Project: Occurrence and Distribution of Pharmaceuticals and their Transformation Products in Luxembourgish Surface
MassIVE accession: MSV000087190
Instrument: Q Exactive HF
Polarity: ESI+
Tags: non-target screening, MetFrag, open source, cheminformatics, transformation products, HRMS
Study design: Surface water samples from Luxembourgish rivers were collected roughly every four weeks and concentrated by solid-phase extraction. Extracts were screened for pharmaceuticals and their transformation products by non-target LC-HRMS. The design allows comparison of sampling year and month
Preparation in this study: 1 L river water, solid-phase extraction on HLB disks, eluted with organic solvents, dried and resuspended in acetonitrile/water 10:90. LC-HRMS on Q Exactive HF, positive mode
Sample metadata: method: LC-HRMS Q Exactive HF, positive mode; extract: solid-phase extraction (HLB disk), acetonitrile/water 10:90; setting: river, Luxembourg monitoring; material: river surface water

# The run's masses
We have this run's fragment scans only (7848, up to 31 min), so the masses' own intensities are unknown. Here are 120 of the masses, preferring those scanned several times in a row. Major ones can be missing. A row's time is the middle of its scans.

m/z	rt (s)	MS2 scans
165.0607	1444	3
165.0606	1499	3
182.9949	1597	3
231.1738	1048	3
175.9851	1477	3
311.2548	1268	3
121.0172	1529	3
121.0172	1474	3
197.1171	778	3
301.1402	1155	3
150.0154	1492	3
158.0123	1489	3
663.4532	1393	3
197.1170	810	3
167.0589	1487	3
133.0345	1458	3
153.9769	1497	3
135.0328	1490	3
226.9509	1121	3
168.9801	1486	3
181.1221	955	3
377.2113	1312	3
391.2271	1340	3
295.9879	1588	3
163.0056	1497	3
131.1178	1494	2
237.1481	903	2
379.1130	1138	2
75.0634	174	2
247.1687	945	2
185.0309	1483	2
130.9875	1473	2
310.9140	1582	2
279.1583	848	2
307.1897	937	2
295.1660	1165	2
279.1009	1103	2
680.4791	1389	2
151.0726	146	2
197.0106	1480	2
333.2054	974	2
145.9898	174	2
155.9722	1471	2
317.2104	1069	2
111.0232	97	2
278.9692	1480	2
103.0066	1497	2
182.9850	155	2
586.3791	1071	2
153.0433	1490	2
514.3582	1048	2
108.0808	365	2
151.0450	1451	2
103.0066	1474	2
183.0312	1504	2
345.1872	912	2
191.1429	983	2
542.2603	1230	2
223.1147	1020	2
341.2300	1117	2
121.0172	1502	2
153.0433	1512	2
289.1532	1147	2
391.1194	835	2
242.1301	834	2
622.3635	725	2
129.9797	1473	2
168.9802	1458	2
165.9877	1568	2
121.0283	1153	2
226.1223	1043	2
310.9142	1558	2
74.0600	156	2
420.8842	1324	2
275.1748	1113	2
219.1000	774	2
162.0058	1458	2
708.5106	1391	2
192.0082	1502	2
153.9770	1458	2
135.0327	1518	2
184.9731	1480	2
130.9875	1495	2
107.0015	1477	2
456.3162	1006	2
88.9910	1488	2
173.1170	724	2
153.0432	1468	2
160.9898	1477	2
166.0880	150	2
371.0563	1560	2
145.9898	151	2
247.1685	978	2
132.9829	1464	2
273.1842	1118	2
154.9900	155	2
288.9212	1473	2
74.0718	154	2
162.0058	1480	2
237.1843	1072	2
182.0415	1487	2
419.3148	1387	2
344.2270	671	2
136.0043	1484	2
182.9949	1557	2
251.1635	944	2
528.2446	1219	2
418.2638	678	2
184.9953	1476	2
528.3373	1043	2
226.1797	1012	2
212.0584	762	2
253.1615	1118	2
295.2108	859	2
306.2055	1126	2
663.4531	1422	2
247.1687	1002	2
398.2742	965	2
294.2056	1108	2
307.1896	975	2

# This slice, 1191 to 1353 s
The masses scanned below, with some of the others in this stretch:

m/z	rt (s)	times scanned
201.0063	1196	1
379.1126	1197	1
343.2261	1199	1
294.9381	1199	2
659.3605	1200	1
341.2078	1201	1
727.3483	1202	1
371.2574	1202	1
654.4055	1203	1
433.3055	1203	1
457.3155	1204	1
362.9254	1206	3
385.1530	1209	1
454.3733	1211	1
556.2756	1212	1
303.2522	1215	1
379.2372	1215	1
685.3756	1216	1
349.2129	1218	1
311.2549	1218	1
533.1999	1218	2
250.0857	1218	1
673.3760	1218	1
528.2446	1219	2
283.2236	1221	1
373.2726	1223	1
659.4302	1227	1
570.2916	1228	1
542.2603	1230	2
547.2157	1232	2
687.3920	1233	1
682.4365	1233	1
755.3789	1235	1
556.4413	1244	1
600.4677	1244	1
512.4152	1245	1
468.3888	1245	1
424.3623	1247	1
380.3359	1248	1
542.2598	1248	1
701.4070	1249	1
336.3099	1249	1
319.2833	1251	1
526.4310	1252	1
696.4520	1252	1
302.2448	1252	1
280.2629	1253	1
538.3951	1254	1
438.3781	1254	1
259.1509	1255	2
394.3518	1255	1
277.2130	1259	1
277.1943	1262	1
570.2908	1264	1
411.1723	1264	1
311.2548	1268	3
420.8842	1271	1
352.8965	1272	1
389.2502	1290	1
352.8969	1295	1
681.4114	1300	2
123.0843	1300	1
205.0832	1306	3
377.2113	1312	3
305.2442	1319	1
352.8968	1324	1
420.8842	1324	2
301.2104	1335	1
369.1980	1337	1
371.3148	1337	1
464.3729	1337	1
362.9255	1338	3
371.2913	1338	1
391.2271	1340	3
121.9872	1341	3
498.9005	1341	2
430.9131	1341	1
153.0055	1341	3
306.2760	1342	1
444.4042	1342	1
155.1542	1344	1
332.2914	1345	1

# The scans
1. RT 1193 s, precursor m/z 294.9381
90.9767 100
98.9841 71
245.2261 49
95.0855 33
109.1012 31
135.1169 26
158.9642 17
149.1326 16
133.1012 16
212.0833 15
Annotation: Reads as salt cluster ion. This scan alone may not settle the call.

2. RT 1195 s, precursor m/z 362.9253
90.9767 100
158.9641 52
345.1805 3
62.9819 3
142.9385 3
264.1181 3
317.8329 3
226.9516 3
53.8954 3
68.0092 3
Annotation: Reads as salt cluster ion.

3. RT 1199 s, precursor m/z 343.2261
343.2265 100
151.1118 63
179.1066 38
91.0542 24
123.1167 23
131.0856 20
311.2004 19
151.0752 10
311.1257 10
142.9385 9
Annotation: The ion is C22H31O3+.
Peaks: 91.0542 = C7H7+; 123.1167 = C9H15+; 131.0856 = C10H11+; 151.0752 = C9H11O2+ (loss of C13H20O); 151.1118 = C10H15O+ (loss of C12H16O2); 179.1066 = C11H15O2+ (loss of C11H16O); 311.2004 = C21H27O2+ (loss of CH4O); 343.2265 = precursor

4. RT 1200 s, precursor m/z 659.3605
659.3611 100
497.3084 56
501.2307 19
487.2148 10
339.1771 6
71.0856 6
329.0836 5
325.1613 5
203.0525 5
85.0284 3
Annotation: Likely formula C31H56O13 ([M+Na]+, ion C31H56NaO13+). Class: Saccharolipids.
Peaks: 71.0856 = C5H11+; 85.0284 = C4H5O2+; 203.0525 = C6H12NaO6+; 325.1613 = C15H26NaO6+; 329.0836 = C12H18NaO9+; 339.1771 = C16H28NaO6+; 487.2148 = C21H36NaO11+ (loss of C10H20O2); 497.3084 = C25H46NaO8+ (loss of C6H10O5); 501.2307 = C22H38NaO11+ (loss of C9H18O2); 659.3611 = precursor

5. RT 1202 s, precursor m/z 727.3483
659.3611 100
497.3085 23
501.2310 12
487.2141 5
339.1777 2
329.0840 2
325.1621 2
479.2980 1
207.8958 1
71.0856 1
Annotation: Formula candidates: C34H56NaO15+ 0.25.

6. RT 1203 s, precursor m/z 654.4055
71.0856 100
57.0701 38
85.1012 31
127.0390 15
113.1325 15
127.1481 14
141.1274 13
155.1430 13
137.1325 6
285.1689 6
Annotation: Appears at about the same time as scan 4, and together they fit one molecule, C31H56O13, as [M+Na]+ there and [M+NH4]+ here. So this ion is probably C31H60NO13+.
Peaks: 57.0701 = C4H9+; 71.0856 = C5H11+; 85.1012 = C6H13+; 113.1325 = C8H17+; 127.0390 = C6H7O3+; 127.1481 = C9H19+; 137.1325 = C10H17+; 141.1274 = C9H17O+; 155.1430 = C10H19O+; 285.1689 = C15H25O5+

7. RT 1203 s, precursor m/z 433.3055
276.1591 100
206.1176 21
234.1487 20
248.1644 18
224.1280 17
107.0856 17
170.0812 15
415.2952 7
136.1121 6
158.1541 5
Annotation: The ion is C25H41N2O4+.
Peaks: 107.0856 = C8H11+; 136.1121 = C9H14N+; 158.1541 = C9H20NO+; 170.0812 = C8H12NO3+; 206.1176 = C12H16NO2+; 224.1280 = C12H18NO3+; 234.1487 = C14H20NO2+ (loss of C11H21NO2); 248.1644 = C15H22NO2+ (loss of C10H19NO2); 276.1591 = C16H22NO3+ (loss of C9H19NO); 415.2952 = C25H39N2O3+ (loss of H2O)

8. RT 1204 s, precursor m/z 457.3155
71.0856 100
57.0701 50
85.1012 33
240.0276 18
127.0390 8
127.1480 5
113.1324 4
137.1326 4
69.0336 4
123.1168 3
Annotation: Formula candidates: C25H45O7+ 0.81. The first would be C25H44O7 as [M+H]+. Assuming C25H45O7+: peaks explained: 137.1326 C10H17+, 127.1480 C9H19+, 127.0390 C6H7O3+, 113.1324 C8H17+, 85.1012 C6H13+, 71.0856 C5H11+, 57.0701 C4H9+.

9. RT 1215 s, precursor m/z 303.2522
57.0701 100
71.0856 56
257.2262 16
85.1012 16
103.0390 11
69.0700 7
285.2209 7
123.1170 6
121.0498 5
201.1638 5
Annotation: Likely formula C17H34O4 ([M+H]+, ion C17H35O4+).
Peaks: 57.0701 = C4H9+; 69.0700 = C5H9+; 71.0856 = C5H11+; 85.1012 = C6H13+; 103.0390 = C4H7O3+; 121.0498 = C4H9O4+ (loss of C13H26); 123.1170 = C9H15+; 201.1638 = C15H21+

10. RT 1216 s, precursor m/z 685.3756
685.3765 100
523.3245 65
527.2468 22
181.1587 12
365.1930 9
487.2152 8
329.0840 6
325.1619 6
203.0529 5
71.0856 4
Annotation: Likely formula C33H58O13 ([M+Na]+, ion C33H58NaO13+). Class: Saccharolipids.
Peaks: 71.0856 = C5H11+; 181.1587 = C12H21O+; 203.0529 = C6H12NaO6+; 325.1619 = C15H26NaO6+; 329.0840 = C12H18NaO9+; 365.1930 = C18H30NaO6+; 523.3245 = C27H48NaO8+ (loss of C6H10O5); 527.2468 = C24H40NaO11+ (loss of C9H18O2); 685.3765 = precursor

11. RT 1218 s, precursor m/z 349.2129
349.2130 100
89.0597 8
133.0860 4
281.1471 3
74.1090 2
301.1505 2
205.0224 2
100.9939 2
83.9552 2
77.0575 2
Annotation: Tentative composition C19H29N2O4+.

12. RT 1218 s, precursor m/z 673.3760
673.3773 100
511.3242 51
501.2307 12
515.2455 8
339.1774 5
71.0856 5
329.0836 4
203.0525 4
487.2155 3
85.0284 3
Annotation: Likely formula C32H58O13 ([M+Na]+, ion C32H58NaO13+).
Peaks: 71.0856 = C5H11+; 85.0284 = C4H5O2+; 203.0525 = C6H12NaO6+; 329.0836 = C12H18NaO9+; 339.1774 = C16H28NaO6+; 487.2155 = C21H36NaO11+ (loss of C11H22O2); 501.2307 = C22H38NaO11+ (loss of C10H20O2); 511.3242 = C26H48NaO8+ (loss of C6H10O5); 515.2455 = C23H40NaO11+ (loss of C9H18O2); 673.3773 = precursor

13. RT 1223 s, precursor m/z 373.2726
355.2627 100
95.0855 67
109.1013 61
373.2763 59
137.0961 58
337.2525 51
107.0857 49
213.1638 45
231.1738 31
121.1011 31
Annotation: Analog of Medrysone (CC(=O)C1CCC2C3CC(C)C4=CC(=O)CCC4(C)C3C(O)CC12C); mass difference +28.0313, +C2H4. Likely C24H36O3, observed as [M+H]+. The formula is firmer than the structure.
Peaks: 95.0855 = C7H11+; 107.0857 = C8H11+; 109.1013 = C8H13+; 121.1011 = C9H13+; 137.0961 = C9H13O+; 213.1638 = C16H21+ (loss of C8H16O3); 337.2525 = C24H33O+ (loss of 2 H2O); 355.2627 = C24H35O2+ (loss of H2O); 373.2763 = precursor

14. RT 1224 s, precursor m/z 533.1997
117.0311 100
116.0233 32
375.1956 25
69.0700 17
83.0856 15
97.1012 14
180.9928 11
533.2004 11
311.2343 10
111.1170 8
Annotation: Likely formula C26H38O6S2 ([M+Na]+, ion C26H38NaO6S2+).
Chance of each structure for C26H38O6S2 [M+Na]+: CCCCCCCCCCCCCC(S(=O)(=O)Oc1ccccc1)S(=O)(=O)Oc1ccccc1 (in silico), p=14%; something else, p=86%
Peaks: 69.0700 = C5H9+; 83.0856 = C6H11+; 97.1012 = C7H13+; 111.1170 = C8H15+; 116.0233 = C6H5NaO+•; 117.0311 = C6H6NaO+; 180.9928 = C6H6NaO3S+; 311.2343 = C20H32NaO+; 533.2004 = precursor

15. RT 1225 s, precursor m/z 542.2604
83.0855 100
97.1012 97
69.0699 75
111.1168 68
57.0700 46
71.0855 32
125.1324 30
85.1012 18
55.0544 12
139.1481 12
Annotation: Likely formula C27H40O6S2 ([M+NH4]+, ion C27H44NO6S2+). This ion alone may not settle the call.
Peaks: 55.0544 = C4H7+; 57.0700 = C4H9+; 69.0699 = C5H9+; 71.0855 = C5H11+; 83.0855 = C6H11+; 85.1012 = C6H13+; 97.1012 = C7H13+; 111.1168 = C8H15+; 125.1324 = C9H17+; 139.1481 = C10H19+

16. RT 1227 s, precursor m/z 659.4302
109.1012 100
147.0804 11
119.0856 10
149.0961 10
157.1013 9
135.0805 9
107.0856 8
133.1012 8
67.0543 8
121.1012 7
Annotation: C42H58O6, seen as [M+H]+. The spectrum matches Fucoxanthin, CC(=O)OC1CC(C)(C)C(=C=CC(C)=CC=CC(C)=CC=CC=C(C)C=CC=C(C)C(=O)CC23OC2(C)CC(O)CC3(C)C)C(C)(O)C1 (MSI level 2).
Peaks: 67.0543 = C5H7+; 107.0856 = C8H11+; 109.1012 = C8H13+; 119.0856 = C9H11+; 121.1012 = C9H13+; 133.1012 = C10H13+; 135.0805 = C9H11O+; 147.0804 = C10H11O+; 149.0961 = C10H13O+; 157.1013 = C12H13+

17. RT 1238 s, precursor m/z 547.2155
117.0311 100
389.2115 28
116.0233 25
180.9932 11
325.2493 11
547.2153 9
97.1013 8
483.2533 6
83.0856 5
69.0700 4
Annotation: This mass peaks at the same time as that of scan 15, and the two masses fit one molecule, C27H40O6S2, as [M+NH4]+ there and [M+Na]+ here. So this ion is probably C27H40NaO6S2+.
Chance of each structure for C27H40O6S2 [M+Na]+: diphenyl pentadecane-1,1-disulfonate, CCCCCCCCCCCCCCC(S(=O)(=O)Oc1ccccc1)S(=O)(=O)Oc1ccccc1, p=49%; something else, p=51%
Peaks: 69.0700 = C5H9+; 83.0856 = C6H11+; 97.1013 = C7H13+; 116.0233 = C6H5NaO+•; 117.0311 = C6H6NaO+; 180.9932 = C6H6NaO3S+; 325.2493 = C21H34NaO+; 483.2533 = C27H40NaO4S+ (loss of O2S); 547.2153 = precursor

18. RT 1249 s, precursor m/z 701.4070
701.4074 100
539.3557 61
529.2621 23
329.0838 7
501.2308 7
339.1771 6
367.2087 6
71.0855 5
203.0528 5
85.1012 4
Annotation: Likely formula C34H62O13 ([M+Na]+, ion C34H62NaO13+).
Peaks: 71.0855 = C5H11+; 85.1012 = C6H13+; 203.0528 = C6H12NaO6+; 329.0838 = C12H18NaO9+; 339.1771 = C16H28NaO6+; 367.2087 = C18H32NaO6+; 501.2308 = C22H38NaO11+; 529.2621 = C24H42NaO11+ (loss of C10H20O2); 539.3557 = C28H52NaO8+ (loss of C6H10O5); 701.4074 = precursor

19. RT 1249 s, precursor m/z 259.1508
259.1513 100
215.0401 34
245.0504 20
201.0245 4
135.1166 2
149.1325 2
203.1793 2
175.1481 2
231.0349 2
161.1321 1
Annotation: Low-mass fragments fit 149.1325 C11H17+, 135.1166 C10H15+.

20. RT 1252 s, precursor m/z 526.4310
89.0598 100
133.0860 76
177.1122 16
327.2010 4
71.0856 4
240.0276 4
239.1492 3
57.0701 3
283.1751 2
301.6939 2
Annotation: Likely formula C27H56O8 ([M+NH4]+, ion C27H60NO8+).
Chance of each structure for C27H56O8 [M+NH4]+: CCCCCCCCCCCCCOCCOCCOCCOCCOCCOCCOCCO, p=19%; CCCCCCCCCCCC(C)OCCOCCOCCOCCOCCOCCOCCO (in silico), p=10%; something else, p=71%
Peaks: 71.0856 = C5H11+; 327.2010 = C14H31O8+ (loss of C13H29N)

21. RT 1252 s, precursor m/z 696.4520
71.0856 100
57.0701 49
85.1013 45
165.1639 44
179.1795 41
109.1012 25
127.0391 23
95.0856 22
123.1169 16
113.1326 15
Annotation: Comes out with scan 18, and the two masses fit one molecule, C34H62O13, as [M+Na]+ there and [M+NH4]+ here. So this ion is probably C34H66NO13+.
Peaks: 57.0701 = C4H9+; 71.0856 = C5H11+; 85.1013 = C6H13+; 95.0856 = C7H11+; 109.1012 = C8H13+; 113.1326 = C8H17+; 123.1169 = C9H15+; 127.0391 = C6H7O3+; 165.1639 = C12H21+; 179.1795 = C13H23+

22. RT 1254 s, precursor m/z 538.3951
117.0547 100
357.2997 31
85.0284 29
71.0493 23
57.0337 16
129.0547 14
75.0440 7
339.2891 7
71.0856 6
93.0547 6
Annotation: Likely formula C27H52O9 ([M+NH4]+, ion C27H56NO9+).
Peaks: 57.0337 = C3H5O+; 71.0493 = C4H7O+; 71.0856 = C5H11+; 75.0440 = C3H7O2+; 85.0284 = C4H5O2+; 93.0547 = C3H9O3+; 117.0547 = C5H9O3+; 129.0547 = C6H9O3+; 357.2997 = C21H41O4+ (loss of C6H15NO5)

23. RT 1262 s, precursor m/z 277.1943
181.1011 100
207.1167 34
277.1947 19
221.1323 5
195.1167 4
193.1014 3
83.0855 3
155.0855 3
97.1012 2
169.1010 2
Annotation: Precursor ion composition C21H25+; no structure assigned.
Peaks: 181.1011 = C14H13+ (loss of C7H12); 207.1167 = C16H15+ (loss of C5H10); 221.1323 = C17H17+ (loss of C4H8); 277.1947 = precursor

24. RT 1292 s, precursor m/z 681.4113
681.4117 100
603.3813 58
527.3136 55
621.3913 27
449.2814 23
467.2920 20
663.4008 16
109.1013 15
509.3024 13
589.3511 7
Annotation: Likely formula C42H58O6 ([M+Na]+, ion C42H58NaO6+).
Peaks: 109.1013 = C8H13+; 621.3913 = C40H54NaO4+ (loss of C2H4O2); 663.4008 = C42H56NaO5+ (loss of H2O); 681.4117 = precursor

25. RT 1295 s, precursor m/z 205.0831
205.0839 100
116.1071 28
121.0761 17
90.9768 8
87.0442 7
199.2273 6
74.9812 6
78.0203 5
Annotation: Low-mass fragments fit 87.0442 C4H7O2+.

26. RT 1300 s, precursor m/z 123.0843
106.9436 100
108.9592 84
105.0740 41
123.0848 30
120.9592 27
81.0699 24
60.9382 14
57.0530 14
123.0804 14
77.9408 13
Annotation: Reads as inorganic or metal-containing ion.

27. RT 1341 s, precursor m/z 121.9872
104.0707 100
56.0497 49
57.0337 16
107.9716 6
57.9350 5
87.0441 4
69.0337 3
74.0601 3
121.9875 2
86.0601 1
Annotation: Reads as inorganic or metal-containing ion. This scan alone may not settle the call.

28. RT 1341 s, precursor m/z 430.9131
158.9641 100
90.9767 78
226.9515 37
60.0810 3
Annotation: Reads as salt cluster ion.

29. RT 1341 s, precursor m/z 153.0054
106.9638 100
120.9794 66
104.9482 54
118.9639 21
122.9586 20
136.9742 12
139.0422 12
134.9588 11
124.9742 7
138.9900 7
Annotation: Reads as inorganic or metal-containing ion.

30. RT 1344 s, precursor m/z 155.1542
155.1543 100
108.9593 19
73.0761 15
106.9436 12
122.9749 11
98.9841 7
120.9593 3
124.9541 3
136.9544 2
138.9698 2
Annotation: Tentative composition C9H19N2+. The call may need more than this one scan.

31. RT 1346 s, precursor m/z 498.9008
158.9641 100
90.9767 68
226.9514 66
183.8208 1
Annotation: Reads as salt cluster ion.

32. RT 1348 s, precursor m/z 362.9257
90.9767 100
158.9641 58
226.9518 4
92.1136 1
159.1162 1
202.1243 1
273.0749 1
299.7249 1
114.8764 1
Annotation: Reads as salt cluster ion.

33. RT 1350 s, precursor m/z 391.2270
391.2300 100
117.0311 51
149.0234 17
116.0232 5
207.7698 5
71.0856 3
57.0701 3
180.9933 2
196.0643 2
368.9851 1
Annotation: Low-mass fragments fit 71.0856 C5H11+, 57.0701 C4H9+.

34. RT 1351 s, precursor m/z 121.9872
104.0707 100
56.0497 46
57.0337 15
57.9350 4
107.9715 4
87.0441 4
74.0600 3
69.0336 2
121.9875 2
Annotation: Reads as inorganic or metal-containing ion. This scan alone may not settle the call.

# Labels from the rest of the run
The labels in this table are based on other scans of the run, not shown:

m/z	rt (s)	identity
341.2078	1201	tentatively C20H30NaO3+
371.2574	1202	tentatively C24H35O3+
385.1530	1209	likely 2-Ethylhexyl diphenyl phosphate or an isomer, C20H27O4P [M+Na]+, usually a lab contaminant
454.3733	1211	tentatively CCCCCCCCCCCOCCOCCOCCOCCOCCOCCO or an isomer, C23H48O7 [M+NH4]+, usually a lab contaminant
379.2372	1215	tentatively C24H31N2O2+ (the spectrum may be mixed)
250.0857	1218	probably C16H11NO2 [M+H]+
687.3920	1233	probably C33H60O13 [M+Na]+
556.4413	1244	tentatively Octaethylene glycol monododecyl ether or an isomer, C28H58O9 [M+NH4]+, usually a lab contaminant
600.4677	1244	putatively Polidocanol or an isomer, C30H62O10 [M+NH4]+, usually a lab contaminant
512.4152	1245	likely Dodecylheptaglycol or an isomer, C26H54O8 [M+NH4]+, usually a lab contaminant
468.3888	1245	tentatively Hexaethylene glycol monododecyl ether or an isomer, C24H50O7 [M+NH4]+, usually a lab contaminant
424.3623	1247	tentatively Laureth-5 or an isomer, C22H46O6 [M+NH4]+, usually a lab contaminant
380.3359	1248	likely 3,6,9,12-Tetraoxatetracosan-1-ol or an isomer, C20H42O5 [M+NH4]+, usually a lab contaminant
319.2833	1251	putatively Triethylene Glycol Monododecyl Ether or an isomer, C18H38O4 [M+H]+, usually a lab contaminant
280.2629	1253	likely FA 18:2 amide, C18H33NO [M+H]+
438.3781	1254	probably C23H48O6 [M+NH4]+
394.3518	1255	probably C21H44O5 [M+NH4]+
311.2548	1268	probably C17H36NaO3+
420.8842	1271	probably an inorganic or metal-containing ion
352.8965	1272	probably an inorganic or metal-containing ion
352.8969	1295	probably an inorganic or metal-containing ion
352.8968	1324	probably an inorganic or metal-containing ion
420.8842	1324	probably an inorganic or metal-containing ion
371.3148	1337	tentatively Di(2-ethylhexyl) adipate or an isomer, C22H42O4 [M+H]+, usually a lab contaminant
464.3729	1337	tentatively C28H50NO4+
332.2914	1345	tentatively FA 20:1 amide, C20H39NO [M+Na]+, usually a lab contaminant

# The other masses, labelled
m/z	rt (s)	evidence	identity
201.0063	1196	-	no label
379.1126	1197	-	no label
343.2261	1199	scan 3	C22H31O3+
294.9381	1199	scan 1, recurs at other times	probably a salt cluster ion (perhaps background, or a peak's tail)
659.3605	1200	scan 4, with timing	probably [M+Na]+ of the molecule that gives 654.4055 (C31H56O13)
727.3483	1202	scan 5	no label
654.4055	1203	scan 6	probably C31H56O13 [M+NH4]+
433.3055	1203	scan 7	C25H41N2O4+
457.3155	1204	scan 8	no label
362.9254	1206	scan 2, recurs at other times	probably a salt cluster ion (perhaps background, or a peak's tail)
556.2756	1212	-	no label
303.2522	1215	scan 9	probably C17H34O4 [M+H]+
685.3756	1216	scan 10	probably C33H58O13 [M+Na]+
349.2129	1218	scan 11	tentatively C19H29N2O4+
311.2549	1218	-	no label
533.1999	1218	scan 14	probably C26H38O6S2 [M+Na]+
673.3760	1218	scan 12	probably C32H58O13 [M+Na]+
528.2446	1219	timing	probably [M+NH4]+ of the molecule that gives 533.1999 (C26H38O6S2)
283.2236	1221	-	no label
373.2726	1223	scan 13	probably C24H36O3 [M+H]+
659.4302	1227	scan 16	putatively Fucoxanthin, C42H58O6 [M+H]+
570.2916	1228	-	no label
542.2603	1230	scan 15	probably C27H40O6S2 [M+NH4]+
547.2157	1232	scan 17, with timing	probably [M+Na]+ of the molecule that gives 542.2603 (C27H40O6S2)
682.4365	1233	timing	probably [M+NH4]+ of the molecule that gives 687.3920 (C33H60O13)
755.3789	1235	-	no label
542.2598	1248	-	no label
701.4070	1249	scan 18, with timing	probably [M+Na]+ of the molecule that gives 696.4520 (C34H62O13)
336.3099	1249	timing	probably [M+NH4]+ of the molecule that gives 319.2833 (putatively Triethylene Glycol Monododecyl Ether or an isomer), usually a lab contaminant
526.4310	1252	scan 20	probably C27H56O8 [M+NH4]+
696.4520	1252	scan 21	probably C34H62O13 [M+NH4]+
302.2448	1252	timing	probably [M+Na]+ of the molecule that gives 280.2629 (likely FA 18:2 amide)
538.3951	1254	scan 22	probably C27H52O9 [M+NH4]+
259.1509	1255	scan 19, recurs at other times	no label (perhaps background, or a peak's tail)
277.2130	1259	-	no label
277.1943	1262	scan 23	C21H25+
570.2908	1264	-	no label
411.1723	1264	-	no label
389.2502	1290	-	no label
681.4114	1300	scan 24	probably C42H58O6 [M+Na]+
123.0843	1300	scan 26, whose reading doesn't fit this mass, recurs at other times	no label (perhaps background, or a peak's tail)
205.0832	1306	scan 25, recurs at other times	no label (perhaps background, or a peak's tail)
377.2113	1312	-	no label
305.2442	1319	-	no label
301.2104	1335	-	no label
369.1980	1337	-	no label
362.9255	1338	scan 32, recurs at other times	probably a salt cluster ion (perhaps background, or a peak's tail)
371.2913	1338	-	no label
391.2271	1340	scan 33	no label
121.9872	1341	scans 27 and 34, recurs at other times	probably an inorganic or metal-containing ion (perhaps background, or a peak's tail)
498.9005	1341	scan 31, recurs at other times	probably a salt cluster ion (perhaps background, or a peak's tail)
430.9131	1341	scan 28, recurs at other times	probably a salt cluster ion (perhaps background, or a peak's tail)
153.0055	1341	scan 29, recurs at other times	probably an inorganic or metal-containing ion (perhaps background, or a peak's tail)
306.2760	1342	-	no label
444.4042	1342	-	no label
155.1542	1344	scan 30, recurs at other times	tentatively C9H19N2+ (perhaps background, or a peak's tail)

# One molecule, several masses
- At 1203 s, 2 masses probably come from one molecule, C31H56O13: 654.4055 [M+NH4]+ and 659.3605 [M+Na]+.
- At 1218 s, 2 masses probably come from one molecule, C26H38O6S2: 533.1999 [M+Na]+ and 528.2446 [M+NH4]+.
- At 1230 s, 2 masses probably come from one molecule, C27H40O6S2: 542.2603 [M+NH4]+ and 547.2157 [M+Na]+.
- At 1233 s, 2 masses probably come from one molecule, C33H60O13: 687.3920 [M+Na]+ and 682.4365 [M+NH4]+.
- At 1251 s, 2 masses probably come from one molecule, putatively Triethylene Glycol Monododecyl Ether or an isomer (C18H38O4), usually a lab contaminant: 319.2833 [M+H]+ and 336.3099 [M+NH4]+.
- At 1252 s, 2 masses probably come from one molecule, C34H62O13: 696.4520 [M+NH4]+ and 701.4070 [M+Na]+.
- At 1253 s, 2 masses probably come from one molecule, likely FA 18:2 amide (C18H33NO): 280.2629 [M+H]+ and 302.2448 [M+Na]+.